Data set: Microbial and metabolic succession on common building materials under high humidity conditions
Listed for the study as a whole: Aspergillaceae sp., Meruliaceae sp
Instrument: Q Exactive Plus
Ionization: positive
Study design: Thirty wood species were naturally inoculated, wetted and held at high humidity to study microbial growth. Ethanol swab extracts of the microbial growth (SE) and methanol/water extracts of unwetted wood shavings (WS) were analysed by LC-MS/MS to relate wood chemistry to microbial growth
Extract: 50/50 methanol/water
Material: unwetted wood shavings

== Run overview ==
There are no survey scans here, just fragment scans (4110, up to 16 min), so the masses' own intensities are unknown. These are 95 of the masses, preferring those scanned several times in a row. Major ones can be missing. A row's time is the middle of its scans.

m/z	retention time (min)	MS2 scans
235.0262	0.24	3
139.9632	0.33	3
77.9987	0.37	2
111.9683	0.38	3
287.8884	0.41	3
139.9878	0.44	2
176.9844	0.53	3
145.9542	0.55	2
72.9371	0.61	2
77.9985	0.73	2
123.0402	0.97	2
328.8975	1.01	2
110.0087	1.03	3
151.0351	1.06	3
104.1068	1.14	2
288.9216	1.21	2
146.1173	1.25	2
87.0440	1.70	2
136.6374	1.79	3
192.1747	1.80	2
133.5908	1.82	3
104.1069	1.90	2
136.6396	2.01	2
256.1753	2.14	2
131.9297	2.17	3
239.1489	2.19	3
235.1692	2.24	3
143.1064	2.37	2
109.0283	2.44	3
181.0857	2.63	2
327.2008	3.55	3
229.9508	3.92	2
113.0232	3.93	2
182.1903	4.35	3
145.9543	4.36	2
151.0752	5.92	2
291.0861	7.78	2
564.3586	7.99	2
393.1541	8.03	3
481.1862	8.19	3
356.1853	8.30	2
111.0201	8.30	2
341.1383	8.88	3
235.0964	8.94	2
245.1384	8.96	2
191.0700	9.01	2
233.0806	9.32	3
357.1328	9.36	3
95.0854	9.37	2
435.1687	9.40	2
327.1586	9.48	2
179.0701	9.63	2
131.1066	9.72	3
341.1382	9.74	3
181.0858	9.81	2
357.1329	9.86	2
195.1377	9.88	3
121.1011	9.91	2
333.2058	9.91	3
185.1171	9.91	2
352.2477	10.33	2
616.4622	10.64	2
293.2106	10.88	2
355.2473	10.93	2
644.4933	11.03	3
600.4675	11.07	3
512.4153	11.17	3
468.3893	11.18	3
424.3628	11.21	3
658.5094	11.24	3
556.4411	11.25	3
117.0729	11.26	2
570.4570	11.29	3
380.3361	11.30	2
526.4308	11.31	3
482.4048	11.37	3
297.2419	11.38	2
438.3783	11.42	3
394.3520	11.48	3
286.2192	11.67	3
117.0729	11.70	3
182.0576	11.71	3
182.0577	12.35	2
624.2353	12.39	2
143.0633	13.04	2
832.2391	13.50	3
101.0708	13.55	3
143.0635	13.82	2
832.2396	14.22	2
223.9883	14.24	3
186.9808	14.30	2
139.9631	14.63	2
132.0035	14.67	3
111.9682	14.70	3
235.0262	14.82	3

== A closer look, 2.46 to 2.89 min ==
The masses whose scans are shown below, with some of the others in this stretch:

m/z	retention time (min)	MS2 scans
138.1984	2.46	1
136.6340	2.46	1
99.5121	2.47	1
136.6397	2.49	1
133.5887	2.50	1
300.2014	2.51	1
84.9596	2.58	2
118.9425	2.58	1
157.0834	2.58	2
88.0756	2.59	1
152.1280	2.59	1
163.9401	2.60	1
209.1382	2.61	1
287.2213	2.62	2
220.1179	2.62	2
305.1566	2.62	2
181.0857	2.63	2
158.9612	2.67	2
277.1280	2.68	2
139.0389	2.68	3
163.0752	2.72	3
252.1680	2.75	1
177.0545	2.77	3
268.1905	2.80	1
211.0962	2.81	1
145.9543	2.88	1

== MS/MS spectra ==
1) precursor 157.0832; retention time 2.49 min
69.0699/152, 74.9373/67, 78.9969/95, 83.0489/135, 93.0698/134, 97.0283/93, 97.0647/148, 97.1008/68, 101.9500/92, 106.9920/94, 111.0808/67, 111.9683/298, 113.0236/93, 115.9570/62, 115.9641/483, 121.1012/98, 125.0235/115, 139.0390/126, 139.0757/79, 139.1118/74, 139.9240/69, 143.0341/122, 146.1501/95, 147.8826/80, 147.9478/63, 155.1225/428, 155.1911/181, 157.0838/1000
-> Best ion formula, uncertain: C6H14NaO3+. This scan alone may not settle the call.

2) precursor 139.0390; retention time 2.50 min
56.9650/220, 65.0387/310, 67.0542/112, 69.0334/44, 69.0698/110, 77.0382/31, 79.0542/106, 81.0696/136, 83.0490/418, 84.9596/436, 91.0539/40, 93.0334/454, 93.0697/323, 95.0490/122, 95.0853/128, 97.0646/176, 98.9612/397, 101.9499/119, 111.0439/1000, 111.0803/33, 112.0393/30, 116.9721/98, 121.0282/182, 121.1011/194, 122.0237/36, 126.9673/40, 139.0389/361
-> Ion C7H7O3+, likely [M+H]+ of C7H6O3; structure open.
Annotated peaks:
  65.0387: C5H5+
  67.0542: C5H7+
  69.0334: C4H5O+
  83.0490: C5H7O+
  93.0334: C6H5O+
  95.0490: C6H7O+
  111.0439: C6H7O2+
  121.0282: C7H5O2+
  139.0389: C7H7O3+ (precursor)

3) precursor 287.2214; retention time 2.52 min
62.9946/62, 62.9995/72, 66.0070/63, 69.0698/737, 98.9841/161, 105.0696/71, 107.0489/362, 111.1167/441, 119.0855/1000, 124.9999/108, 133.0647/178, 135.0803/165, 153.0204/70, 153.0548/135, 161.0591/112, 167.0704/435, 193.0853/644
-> [M+H]+ of C16H30O4; a weak lead is 2,2,4-Trimethyl-1,3-pentadienol diisobutyrate, CC(C)C(=O)OCC(C)(C)C(OC(=O)C(C)C)C(C)C or something close to it.
Possible structures for C16H30O4 [M+H]+ (probability):
  2,2,4-Trimethyl-1,3-pentadienol diisobutyrate, CC(C)C(=O)OCC(C)(C)C(OC(=O)C(C)C)C(C)C, p=36%
  something else, p=64%
Annotated peaks:
  69.0698: C5H9+
  105.0696: C8H9+
  107.0489: C7H7O+
  111.1167: C8H15+
  119.0855: C9H11+
  133.0647: C9H9O+
  135.0803: C9H11O+

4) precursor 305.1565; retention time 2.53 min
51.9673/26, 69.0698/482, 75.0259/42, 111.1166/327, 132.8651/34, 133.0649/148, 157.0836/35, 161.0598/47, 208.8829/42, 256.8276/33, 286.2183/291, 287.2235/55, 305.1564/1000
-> [M+Na]+ of C12H26O7, probably Hexaethylene glycol, OCCOCCOCCOCCOCCOCCO. This ion alone may not settle the call.
Annotated peaks:
  69.0698: C5H9+
  111.1166: C8H15+
  133.0649: C9H9O+
  157.0836: C6H14NaO3+
  305.1564: C12H26NaO7+ (precursor)

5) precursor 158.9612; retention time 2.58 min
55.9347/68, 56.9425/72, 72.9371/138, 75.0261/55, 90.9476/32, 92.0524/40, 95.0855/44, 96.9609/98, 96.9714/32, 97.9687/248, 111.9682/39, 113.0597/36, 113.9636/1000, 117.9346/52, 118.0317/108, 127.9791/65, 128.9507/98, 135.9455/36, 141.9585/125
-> Likely inorganic or metal-containing ion.

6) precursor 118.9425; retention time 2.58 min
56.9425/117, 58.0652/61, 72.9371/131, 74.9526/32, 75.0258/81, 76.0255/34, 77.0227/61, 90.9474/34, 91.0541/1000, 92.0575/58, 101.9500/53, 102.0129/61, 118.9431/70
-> Mass differences fit CH2O2 to 72.9371.

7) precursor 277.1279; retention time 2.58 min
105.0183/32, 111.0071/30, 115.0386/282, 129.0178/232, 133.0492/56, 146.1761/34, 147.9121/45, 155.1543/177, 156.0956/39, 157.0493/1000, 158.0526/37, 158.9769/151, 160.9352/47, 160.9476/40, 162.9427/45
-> [M+H]+ of C12H20O7; best candidate, uncertain: Triethyl citrate, CCOC(=O)CC(O)(CC(=O)OCC)C(=O)OCC. Likely class: Carboxylic acids and derivatives. This scan alone may not settle the call.
Possible structures for C12H20O7 [M+H]+ (probability):
  Triethyl citrate, CCOC(=O)CC(O)(CC(=O)OCC)C(=O)OCC, p=69%
  triethyl 1-hydroxypropane-1,2,3-tricarboxylate, CCOC(=O)CC(C(=O)OCC)C(O)C(=O)OCC, p=3%
  2,5-diethoxy-3-ethoxycarbonyl-5-oxopentanoic acid, CCOC(=O)CC(C(=O)OCC)C(OCC)C(=O)O, p=3%
  something else, p=25%
Annotated peaks:
  115.0386: C5H7O3+
  129.0178: C5H5O4+
  133.0492: C5H9O4+
  157.0493: C7H9O4+

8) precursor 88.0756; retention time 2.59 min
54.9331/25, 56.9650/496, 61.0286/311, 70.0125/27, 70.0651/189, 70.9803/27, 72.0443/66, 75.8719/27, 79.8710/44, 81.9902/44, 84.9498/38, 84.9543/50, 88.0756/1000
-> Ion C4H10NO+, likely [M+H]+ of C4H9NO; structure open.

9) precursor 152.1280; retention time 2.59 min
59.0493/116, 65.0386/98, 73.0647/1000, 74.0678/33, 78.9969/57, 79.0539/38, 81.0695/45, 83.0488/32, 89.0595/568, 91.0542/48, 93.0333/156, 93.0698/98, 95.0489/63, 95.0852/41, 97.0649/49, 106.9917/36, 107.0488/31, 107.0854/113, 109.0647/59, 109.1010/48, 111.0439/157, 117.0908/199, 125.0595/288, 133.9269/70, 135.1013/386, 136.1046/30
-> [M+NH4]+ of C6H14O3; best candidate, uncertain: 2-(2-Ethoxyethoxy)ethanol, CCOCCOCCO. Likely class: Organooxygen compounds.
Possible structures for C6H14O3 [M+NH4]+ (probability):
  2-(2-Ethoxyethoxy)ethanol, CCOCCOCCO, p=54%
  something else, p=46%
Annotated peaks:
  59.0493: C3H7O+
  65.0386: C5H5+
  73.0647: C4H9O+
  81.0695: C6H9+
  89.0595: C4H9O2+
  117.0908: C6H13O2+
  135.1013: C6H15O3+

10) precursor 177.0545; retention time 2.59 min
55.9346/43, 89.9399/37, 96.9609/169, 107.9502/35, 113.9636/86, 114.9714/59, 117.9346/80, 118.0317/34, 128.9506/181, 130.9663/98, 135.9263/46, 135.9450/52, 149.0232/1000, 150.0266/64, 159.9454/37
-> [M+H-H2O]+ of C10H10O4; best candidate, uncertain: Monoethyl phthalate, CCOC(=O)c1ccccc1C(=O)O.
Possible structures for C10H10O4 [M+H-H2O]+ (probability):
  Monoethyl phthalate, CCOC(=O)c1ccccc1C(=O)O, p=52%
  something else, p=48%
Annotated peaks:
  149.0232: C8H5O3+

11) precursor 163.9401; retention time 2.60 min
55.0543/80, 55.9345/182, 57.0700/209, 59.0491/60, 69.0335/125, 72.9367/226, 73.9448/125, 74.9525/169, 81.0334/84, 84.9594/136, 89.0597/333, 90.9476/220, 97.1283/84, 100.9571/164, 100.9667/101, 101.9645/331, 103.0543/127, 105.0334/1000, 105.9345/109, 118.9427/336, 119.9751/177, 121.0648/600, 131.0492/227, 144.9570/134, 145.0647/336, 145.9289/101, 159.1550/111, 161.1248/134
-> Likely inorganic or metal-containing ion.

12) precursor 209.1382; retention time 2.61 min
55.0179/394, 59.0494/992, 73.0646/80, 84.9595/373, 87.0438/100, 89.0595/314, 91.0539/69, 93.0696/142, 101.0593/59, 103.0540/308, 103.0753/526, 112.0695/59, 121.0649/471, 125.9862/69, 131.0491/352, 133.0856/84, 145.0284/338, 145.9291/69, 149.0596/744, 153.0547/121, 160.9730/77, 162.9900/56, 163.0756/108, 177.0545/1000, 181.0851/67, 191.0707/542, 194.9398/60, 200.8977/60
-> Ion C9H21O5+, likely [M+H]+ of C9H20O5; structure open.

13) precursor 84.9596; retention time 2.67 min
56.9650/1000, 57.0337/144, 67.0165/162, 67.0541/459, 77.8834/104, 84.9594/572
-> Mass differences fit CO to 56.9650.

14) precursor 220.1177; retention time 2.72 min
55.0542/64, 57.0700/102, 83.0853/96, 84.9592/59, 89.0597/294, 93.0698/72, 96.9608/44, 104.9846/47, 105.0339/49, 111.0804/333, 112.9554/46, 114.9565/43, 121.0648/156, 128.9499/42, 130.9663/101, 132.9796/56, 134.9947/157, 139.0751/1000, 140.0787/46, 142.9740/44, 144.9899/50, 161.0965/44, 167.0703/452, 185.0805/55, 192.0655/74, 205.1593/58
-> Ion C9H18NO5+, likely [M+NH4]+ of C9H14O5; structure open.
Annotated peaks:
  55.0542: C4H7+
  57.0700: C4H9+
  83.0853: C6H11+
  89.0597: C4H9O2+
  93.0698: C7H9+
  105.0339: C7H5O+
  111.0804: C7H11O+
  121.0648: C8H9O+
  139.0751: C8H11O2+
  167.0703: C9H11O3+
  185.0805: C9H13O4+

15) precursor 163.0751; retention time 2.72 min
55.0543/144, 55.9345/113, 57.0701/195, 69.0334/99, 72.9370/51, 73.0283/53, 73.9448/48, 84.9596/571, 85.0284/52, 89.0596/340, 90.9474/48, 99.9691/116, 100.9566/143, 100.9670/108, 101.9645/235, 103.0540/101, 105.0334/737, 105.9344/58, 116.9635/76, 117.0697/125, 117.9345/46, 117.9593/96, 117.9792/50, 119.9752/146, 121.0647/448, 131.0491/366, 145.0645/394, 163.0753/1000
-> Ion C10H11O2+, likely [M+H]+ of C10H10O2; structure open.
Possible structures for C10H10O2 [M+H]+ (probability):
  Benzoylacetone, CC(=O)CC(=O)c1ccccc1, p=17%
  something else, p=83%
Annotated peaks:
  55.0543: C4H7+
  69.0334: C4H5O+
  73.0283: C3H5O2+
  85.0284: C4H5O2+
  103.0540: C8H7+
  105.0334: C7H5O+
  117.0697: C9H9+
  121.0647: C8H9O+
  131.0491: C9H7O+
  145.0645: C10H9O+
  163.0753: C10H11O2+ (precursor)

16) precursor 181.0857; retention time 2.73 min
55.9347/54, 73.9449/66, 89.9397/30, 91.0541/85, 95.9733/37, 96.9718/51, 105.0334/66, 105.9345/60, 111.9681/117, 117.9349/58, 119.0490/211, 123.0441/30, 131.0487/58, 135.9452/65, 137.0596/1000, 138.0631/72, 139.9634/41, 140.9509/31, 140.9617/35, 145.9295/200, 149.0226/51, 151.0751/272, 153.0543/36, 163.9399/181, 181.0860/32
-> Ion formula C10H13O3+; adduct and structure open.
Possible structures for C10H12O3 [M+H]+ (probability):
  Coniferyl alcohol, COc1cc(C=CCO)ccc1O, p=11%
  something else, p=89%
Annotated peaks:
  91.0541: C7H7+
  105.0334: C7H5O+
  119.0490: C8H7O+
  131.0487: C9H7O+
  137.0596: C8H9O2+
  151.0751: C9H11O2+
  181.0860: C10H13O3+ (precursor)

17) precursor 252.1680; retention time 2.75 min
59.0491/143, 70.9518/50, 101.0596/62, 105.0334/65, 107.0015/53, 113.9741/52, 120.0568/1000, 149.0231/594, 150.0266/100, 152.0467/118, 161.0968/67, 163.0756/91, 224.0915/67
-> Best ion formula, uncertain: C15H23O3+. What was isolated is the M+1 isotope of that ion.

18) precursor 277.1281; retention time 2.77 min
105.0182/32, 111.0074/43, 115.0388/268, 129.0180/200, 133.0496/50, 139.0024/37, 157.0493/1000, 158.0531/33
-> Triethyl citrate, C12H20O7, [M+H]+, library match (level 2). SMILES CCOC(=O)CC(O)(CC(=O)OCC)C(=O)OCC. (Organic acids and derivatives > Carboxylic acids and derivatives).
Annotated peaks:
  105.0182: C3H5O4+
  111.0074: C5H3O3+
  115.0388: C5H7O3+
  129.0180: C5H5O4+
  133.0496: C5H9O4+
  157.0493: C7H9O4+

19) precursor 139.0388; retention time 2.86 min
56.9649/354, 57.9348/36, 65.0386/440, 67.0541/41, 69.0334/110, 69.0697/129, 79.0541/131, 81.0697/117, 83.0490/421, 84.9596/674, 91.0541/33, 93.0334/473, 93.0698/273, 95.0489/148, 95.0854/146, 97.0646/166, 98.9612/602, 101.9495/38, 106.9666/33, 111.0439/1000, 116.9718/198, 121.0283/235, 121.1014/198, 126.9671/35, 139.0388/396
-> Ion formula C7H7O3+; adduct and structure open.
Annotated peaks:
  65.0386: C5H5+
  67.0541: C5H7+
  69.0334: C4H5O+
  83.0490: C5H7O+
  93.0334: C6H5O+
  95.0489: C6H7O+
  111.0439: C6H7O2+
  121.0283: C7H5O2+
  139.0388: C7H7O3+ (precursor)

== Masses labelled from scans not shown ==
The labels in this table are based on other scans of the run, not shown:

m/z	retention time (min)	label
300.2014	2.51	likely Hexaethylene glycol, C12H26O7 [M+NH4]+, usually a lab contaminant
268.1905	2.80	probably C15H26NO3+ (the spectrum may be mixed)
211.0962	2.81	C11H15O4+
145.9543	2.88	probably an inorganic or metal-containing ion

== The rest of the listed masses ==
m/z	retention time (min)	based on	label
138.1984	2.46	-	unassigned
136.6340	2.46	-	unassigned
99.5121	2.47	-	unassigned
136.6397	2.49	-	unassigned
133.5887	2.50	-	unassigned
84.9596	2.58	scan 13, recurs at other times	unassigned (perhaps background, or a peak's tail)
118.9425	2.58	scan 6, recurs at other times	unassigned (perhaps background, or a peak's tail)
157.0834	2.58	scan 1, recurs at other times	tentatively C6H14NaO3+ (perhaps background, or a peak's tail)
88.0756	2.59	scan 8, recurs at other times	probably C4H9NO [M+H]+ (perhaps background, or a peak's tail)
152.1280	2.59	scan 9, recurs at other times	tentatively 2-(2-Ethoxyethoxy)ethanol, C6H14O3 [M+NH4]+, usually a lab contaminant (perhaps background, or a peak's tail)
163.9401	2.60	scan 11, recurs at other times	probably an inorganic or metal-containing ion (perhaps background, or a peak's tail)
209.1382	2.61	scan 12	probably C9H20O5 [M+H]+
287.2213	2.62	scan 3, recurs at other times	tentatively 2,2,4-Trimethyl-1,3-pentadienol diisobutyrate or an isomer, C16H30O4 [M+H]+, usually a lab contaminant (perhaps background, or a peak's tail)
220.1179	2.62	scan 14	probably C9H14O5 [M+NH4]+
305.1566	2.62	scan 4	likely Hexaethylene glycol, C12H26O7 [M+Na]+, usually a lab contaminant
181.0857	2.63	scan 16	C10H13O3+
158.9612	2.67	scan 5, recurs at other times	probably an inorganic or metal-containing ion (perhaps background, or a peak's tail)
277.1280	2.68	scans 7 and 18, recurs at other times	putatively Triethyl citrate, C12H20O7 [M+H]+, usually a lab contaminant (perhaps background, or a peak's tail)
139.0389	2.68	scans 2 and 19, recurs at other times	probably C7H6O3 [M+H]+ (perhaps background, or a peak's tail)
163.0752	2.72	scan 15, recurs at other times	probably C10H10O2 [M+H]+ (perhaps background, or a peak's tail)
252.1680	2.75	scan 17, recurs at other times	perhaps an isotope peak of C15H23O3+ (perhaps background, or a peak's tail)
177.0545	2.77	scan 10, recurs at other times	tentatively Monoethyl phthalate, C10H10O4 [M+H-H2O]+, usually a lab contaminant (perhaps background, or a peak's tail)